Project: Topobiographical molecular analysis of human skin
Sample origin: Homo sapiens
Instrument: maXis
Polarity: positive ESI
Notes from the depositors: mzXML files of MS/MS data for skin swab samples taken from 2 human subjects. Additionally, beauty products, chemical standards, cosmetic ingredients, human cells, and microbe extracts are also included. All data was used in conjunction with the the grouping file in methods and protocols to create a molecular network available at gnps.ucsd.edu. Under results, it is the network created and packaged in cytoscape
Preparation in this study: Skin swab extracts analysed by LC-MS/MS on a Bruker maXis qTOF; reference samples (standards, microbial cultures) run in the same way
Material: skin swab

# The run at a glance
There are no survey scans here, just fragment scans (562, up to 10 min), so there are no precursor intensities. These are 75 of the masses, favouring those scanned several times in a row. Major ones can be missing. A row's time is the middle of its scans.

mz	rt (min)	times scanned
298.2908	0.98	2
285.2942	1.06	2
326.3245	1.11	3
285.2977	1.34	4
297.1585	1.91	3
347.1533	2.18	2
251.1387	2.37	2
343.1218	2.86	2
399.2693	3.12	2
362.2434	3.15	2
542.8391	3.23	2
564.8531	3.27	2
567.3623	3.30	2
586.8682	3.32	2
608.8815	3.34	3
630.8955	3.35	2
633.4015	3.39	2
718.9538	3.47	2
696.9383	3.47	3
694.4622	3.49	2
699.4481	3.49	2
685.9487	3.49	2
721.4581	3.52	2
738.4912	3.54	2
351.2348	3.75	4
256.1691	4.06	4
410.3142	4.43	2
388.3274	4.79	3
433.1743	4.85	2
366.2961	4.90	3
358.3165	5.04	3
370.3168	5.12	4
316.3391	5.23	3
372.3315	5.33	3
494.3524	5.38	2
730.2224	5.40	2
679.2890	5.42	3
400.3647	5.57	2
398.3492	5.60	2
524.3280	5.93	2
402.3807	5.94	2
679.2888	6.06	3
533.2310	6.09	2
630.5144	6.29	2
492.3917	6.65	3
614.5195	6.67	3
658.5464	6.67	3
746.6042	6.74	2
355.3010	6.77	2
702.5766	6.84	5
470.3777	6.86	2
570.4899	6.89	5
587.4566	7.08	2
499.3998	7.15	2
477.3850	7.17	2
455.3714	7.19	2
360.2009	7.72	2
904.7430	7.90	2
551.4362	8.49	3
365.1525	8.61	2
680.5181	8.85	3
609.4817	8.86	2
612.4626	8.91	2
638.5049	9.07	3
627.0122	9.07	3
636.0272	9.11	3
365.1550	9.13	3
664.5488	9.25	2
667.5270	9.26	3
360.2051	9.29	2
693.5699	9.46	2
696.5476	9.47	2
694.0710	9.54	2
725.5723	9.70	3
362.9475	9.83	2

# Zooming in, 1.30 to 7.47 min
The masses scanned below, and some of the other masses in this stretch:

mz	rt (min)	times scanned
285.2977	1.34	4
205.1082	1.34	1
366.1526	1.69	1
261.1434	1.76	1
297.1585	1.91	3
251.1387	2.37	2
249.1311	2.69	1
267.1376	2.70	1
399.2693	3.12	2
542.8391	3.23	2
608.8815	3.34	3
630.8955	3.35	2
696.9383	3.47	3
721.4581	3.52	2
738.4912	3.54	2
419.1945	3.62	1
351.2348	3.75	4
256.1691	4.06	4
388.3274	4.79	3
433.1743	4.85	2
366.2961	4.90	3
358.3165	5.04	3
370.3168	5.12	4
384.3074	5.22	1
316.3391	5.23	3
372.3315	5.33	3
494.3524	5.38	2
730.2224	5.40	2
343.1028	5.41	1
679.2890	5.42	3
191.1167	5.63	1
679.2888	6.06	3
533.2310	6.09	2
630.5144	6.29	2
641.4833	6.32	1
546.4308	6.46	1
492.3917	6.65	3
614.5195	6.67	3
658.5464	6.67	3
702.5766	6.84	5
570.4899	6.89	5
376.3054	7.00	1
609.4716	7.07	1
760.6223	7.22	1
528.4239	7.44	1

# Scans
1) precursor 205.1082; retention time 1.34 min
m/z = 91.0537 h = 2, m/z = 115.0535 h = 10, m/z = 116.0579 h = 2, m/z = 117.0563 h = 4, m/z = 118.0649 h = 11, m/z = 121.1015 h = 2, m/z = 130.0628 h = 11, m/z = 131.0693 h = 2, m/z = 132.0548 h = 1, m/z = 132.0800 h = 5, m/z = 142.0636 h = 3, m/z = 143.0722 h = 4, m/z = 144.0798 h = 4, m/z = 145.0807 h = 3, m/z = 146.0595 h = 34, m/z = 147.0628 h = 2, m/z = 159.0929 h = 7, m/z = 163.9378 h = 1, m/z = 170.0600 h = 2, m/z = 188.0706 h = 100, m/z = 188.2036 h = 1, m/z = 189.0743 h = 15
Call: Likely calcium adduct ion: CaC6H19N3O2+. This scan alone may not settle the call. Estimated probability 0.62.

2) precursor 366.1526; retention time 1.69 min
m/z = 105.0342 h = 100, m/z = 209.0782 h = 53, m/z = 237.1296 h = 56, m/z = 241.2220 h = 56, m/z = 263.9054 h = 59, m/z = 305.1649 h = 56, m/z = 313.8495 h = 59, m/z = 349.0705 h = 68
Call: Tentative composition C16H25NNaO7+. This ion alone may not settle the call.

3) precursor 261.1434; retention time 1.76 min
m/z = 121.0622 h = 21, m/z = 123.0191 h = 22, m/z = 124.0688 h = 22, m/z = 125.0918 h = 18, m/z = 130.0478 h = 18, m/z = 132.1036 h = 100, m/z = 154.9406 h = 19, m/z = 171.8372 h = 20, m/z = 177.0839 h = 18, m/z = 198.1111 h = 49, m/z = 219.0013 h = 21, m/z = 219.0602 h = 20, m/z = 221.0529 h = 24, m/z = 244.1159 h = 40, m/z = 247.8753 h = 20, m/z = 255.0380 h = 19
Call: Tentative composition C11H21N2O5+.

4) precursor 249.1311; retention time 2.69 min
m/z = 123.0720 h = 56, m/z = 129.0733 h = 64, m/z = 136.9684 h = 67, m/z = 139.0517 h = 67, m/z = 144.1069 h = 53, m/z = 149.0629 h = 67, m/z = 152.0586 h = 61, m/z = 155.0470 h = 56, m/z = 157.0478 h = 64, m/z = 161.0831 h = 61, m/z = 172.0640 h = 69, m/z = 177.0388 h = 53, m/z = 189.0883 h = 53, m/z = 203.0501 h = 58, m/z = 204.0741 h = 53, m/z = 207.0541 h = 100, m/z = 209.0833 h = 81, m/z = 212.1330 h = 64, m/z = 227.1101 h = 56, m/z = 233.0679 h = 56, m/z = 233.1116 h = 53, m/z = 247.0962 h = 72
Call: Tentative composition C11H21O6+. This scan alone may not settle the call.

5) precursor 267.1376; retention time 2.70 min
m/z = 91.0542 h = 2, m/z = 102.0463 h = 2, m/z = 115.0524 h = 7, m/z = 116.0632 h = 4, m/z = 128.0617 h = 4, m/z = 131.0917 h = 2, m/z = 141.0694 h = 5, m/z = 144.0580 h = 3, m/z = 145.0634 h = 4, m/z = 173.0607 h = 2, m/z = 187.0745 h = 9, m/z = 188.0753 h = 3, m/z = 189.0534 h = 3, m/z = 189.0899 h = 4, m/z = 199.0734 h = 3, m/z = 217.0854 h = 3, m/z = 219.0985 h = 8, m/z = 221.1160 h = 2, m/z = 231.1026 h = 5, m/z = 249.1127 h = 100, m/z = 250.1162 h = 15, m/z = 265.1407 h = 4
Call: Reads as metal adduct ion. Estimated probability 0.64.

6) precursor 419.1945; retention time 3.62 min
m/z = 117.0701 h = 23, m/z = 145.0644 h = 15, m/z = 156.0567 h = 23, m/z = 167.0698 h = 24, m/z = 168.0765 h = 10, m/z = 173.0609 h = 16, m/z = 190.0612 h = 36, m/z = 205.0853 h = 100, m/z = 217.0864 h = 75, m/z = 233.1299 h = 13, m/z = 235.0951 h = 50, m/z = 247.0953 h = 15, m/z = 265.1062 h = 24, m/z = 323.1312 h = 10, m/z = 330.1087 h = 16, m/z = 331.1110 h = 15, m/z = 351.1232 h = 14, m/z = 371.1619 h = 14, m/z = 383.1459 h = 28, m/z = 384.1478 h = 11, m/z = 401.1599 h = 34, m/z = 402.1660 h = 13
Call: Reads as metal adduct ion. Estimated probability 0.56.

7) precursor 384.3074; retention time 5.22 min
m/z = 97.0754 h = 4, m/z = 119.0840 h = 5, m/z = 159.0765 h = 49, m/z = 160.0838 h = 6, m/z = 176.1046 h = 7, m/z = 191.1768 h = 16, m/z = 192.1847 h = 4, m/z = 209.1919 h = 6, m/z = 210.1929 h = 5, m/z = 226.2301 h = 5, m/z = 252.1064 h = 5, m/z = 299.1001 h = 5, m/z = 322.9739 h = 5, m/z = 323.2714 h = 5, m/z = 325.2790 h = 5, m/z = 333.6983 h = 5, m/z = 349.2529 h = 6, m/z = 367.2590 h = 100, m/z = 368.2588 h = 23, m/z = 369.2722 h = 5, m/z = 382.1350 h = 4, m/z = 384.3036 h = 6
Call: Tentative composition C20H43NNaO4+. This ion alone may not settle the call. Some main peaks are unassigned, so the spectrum may be mixed.

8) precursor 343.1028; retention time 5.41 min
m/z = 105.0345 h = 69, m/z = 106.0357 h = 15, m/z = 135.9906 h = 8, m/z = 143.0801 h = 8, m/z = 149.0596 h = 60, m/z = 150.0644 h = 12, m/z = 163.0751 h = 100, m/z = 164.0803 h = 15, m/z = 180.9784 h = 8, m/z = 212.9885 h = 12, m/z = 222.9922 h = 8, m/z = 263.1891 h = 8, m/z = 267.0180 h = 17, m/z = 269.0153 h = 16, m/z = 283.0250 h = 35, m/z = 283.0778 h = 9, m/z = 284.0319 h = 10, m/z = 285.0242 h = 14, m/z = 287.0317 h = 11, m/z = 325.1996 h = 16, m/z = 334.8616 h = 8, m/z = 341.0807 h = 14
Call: Likely calcium adduct ion: CaC18H23O2S+. Estimated probability 0.55.

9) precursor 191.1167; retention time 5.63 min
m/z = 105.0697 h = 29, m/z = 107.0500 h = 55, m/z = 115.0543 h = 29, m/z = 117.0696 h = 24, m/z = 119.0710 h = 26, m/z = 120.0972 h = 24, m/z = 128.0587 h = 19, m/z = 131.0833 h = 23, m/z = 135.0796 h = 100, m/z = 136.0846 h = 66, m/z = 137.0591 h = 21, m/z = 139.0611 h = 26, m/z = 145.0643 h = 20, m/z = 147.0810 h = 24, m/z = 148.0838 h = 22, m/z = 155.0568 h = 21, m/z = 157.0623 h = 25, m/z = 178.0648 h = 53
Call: Tentative composition C11H15N2O+. This scan alone may not settle the call. Estimated probability 0.70.
Peak assignments:
m/z 105.0697 C8H9+ loss of C3H6N2O
m/z 107.0500 C7H7O+ loss of C4H8N2
m/z 115.0543 C9H7+ loss of C2H8N2O
m/z 117.0696 C9H9+ loss of C2H6N2O
m/z 131.0833 C10H11+ loss of CH4N2O
m/z 135.0796 C9H11O+ loss of C2H4N2
m/z 145.0643 C10H9O+ loss of CH6N2
m/z 147.0810 C10H11O+ loss of CH4N2

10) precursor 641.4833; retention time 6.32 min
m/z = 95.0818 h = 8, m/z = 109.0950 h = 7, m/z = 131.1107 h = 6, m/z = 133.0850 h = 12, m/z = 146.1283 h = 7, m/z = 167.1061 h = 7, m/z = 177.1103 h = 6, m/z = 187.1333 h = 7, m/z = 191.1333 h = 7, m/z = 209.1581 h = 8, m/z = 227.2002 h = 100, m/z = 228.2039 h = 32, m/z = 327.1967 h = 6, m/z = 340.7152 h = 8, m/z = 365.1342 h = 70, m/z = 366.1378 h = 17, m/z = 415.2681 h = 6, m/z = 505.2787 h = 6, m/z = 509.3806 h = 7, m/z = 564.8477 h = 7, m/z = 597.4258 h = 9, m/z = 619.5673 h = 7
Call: Tentative composition C33H69O11+.

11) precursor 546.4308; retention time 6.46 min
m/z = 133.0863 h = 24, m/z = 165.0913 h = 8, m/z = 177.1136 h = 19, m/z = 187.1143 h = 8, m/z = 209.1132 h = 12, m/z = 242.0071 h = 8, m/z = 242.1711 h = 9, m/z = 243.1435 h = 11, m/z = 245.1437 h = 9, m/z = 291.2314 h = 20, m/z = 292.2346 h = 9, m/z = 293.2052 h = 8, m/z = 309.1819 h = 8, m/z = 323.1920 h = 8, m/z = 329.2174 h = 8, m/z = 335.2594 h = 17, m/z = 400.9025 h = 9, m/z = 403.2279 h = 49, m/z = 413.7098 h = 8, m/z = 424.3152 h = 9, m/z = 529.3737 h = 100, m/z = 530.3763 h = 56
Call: Tentative composition C30H60NO7+. This scan alone may not settle the call. Some main peaks are unassigned, so the spectrum may be mixed.

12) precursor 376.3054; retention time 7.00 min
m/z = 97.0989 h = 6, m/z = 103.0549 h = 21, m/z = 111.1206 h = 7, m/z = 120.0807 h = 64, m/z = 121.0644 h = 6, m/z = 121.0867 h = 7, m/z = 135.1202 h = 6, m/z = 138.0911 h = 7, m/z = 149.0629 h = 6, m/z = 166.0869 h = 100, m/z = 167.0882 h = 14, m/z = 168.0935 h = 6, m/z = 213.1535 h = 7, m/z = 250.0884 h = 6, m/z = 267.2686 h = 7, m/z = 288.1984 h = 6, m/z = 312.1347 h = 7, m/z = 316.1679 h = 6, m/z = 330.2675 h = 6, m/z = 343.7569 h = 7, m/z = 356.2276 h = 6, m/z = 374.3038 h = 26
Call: Tentative composition C20H42NO5+. This spectrum alone may not be enough to confirm it. Estimated probability 0.56.
Peak assignments:
m/z 97.0989 C7H13+
m/z 103.0549 C8H7+
m/z 120.0807 C8H10N+
m/z 121.0644 C8H9O+
m/z 138.0911 C8H12NO+
m/z 166.0869 C9H12NO2+
m/z 267.2686 C18H35O+

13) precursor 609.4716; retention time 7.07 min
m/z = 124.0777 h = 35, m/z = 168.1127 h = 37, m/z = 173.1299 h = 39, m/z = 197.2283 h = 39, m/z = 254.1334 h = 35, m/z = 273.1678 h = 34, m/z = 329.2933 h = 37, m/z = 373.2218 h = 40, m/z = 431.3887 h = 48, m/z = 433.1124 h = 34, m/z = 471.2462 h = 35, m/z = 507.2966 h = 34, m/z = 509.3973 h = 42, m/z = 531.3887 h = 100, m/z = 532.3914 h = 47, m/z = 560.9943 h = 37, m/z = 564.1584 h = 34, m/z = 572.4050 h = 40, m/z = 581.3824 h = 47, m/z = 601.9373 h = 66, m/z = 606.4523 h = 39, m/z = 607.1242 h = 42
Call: Tentative composition C34H66NaO7+. This ion alone may not settle the call.

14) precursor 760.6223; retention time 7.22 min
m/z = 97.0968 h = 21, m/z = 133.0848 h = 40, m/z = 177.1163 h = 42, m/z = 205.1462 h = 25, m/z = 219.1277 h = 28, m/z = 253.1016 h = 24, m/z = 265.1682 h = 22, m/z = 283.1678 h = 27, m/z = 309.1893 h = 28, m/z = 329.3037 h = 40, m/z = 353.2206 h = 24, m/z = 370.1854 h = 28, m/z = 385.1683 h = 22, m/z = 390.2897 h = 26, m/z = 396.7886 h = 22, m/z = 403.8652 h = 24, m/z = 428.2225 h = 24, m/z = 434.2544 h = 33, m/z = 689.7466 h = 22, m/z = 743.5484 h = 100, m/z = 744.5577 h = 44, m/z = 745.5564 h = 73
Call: Tentative composition C43H87NO7P+.

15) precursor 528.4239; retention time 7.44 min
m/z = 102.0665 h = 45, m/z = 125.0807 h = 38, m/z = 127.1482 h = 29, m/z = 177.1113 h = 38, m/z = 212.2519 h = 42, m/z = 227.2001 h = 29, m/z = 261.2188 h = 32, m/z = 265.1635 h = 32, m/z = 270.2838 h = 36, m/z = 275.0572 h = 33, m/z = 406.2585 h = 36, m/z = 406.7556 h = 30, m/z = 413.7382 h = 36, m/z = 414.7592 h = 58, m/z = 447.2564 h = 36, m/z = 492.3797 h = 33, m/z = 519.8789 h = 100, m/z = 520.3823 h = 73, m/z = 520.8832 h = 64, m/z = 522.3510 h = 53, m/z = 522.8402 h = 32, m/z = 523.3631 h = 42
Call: Tentative composition C30H58NO6+. This ion alone may not settle the call.

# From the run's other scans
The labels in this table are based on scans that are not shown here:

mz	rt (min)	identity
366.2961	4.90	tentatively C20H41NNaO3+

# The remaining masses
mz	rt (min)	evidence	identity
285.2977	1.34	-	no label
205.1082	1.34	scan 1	probably a calcium adduct ion
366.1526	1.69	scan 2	tentatively C16H25NNaO7+
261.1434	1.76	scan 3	tentatively C11H21N2O5+
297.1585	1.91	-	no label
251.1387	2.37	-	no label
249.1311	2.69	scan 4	tentatively C11H21O6+
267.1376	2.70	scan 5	probably a metal adduct ion
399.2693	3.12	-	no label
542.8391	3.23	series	probably a PEG-type polymer or detergent, in a series with steps of C2H4O
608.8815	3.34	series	probably a PEG-type polymer or detergent, in a series with steps of C2H4O
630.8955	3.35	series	probably a PEG-type polymer or detergent, in a series with steps of C2H4O
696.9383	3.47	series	probably a PEG-type polymer or detergent, in a series with steps of C2H4O
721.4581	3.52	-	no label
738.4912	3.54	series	probably a PEG-type polymer or detergent, in a series with steps of C2H4O
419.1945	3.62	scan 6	probably a metal adduct ion
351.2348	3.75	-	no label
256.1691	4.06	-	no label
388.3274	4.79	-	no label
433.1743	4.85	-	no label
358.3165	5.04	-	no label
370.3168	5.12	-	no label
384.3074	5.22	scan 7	tentatively C20H43NNaO4+ (the spectrum may be mixed)
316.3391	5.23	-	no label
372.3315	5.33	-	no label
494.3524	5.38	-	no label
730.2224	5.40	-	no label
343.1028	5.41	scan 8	probably a calcium adduct ion
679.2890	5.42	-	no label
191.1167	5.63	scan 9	tentatively C11H15N2O+
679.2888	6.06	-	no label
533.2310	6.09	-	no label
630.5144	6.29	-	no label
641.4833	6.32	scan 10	tentatively C33H69O11+
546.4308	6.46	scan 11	tentatively C30H60NO7+ (the spectrum may be mixed)
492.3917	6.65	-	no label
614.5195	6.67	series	probably a PEG-type polymer or detergent, in a series with steps of C2H4O
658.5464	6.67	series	probably a PEG-type polymer or detergent, in a series with steps of C2H4O
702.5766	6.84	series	probably a PEG-type polymer or detergent, in a series with steps of C2H4O
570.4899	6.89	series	probably a PEG-type polymer or detergent, in a series with steps of C2H4O
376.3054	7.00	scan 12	tentatively C20H42NO5+
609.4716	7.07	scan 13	tentatively C34H66NaO7+, in a PEG-type series, so probably a contaminant
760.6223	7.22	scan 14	tentatively C43H87NO7P+
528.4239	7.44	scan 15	tentatively C30H58NO6+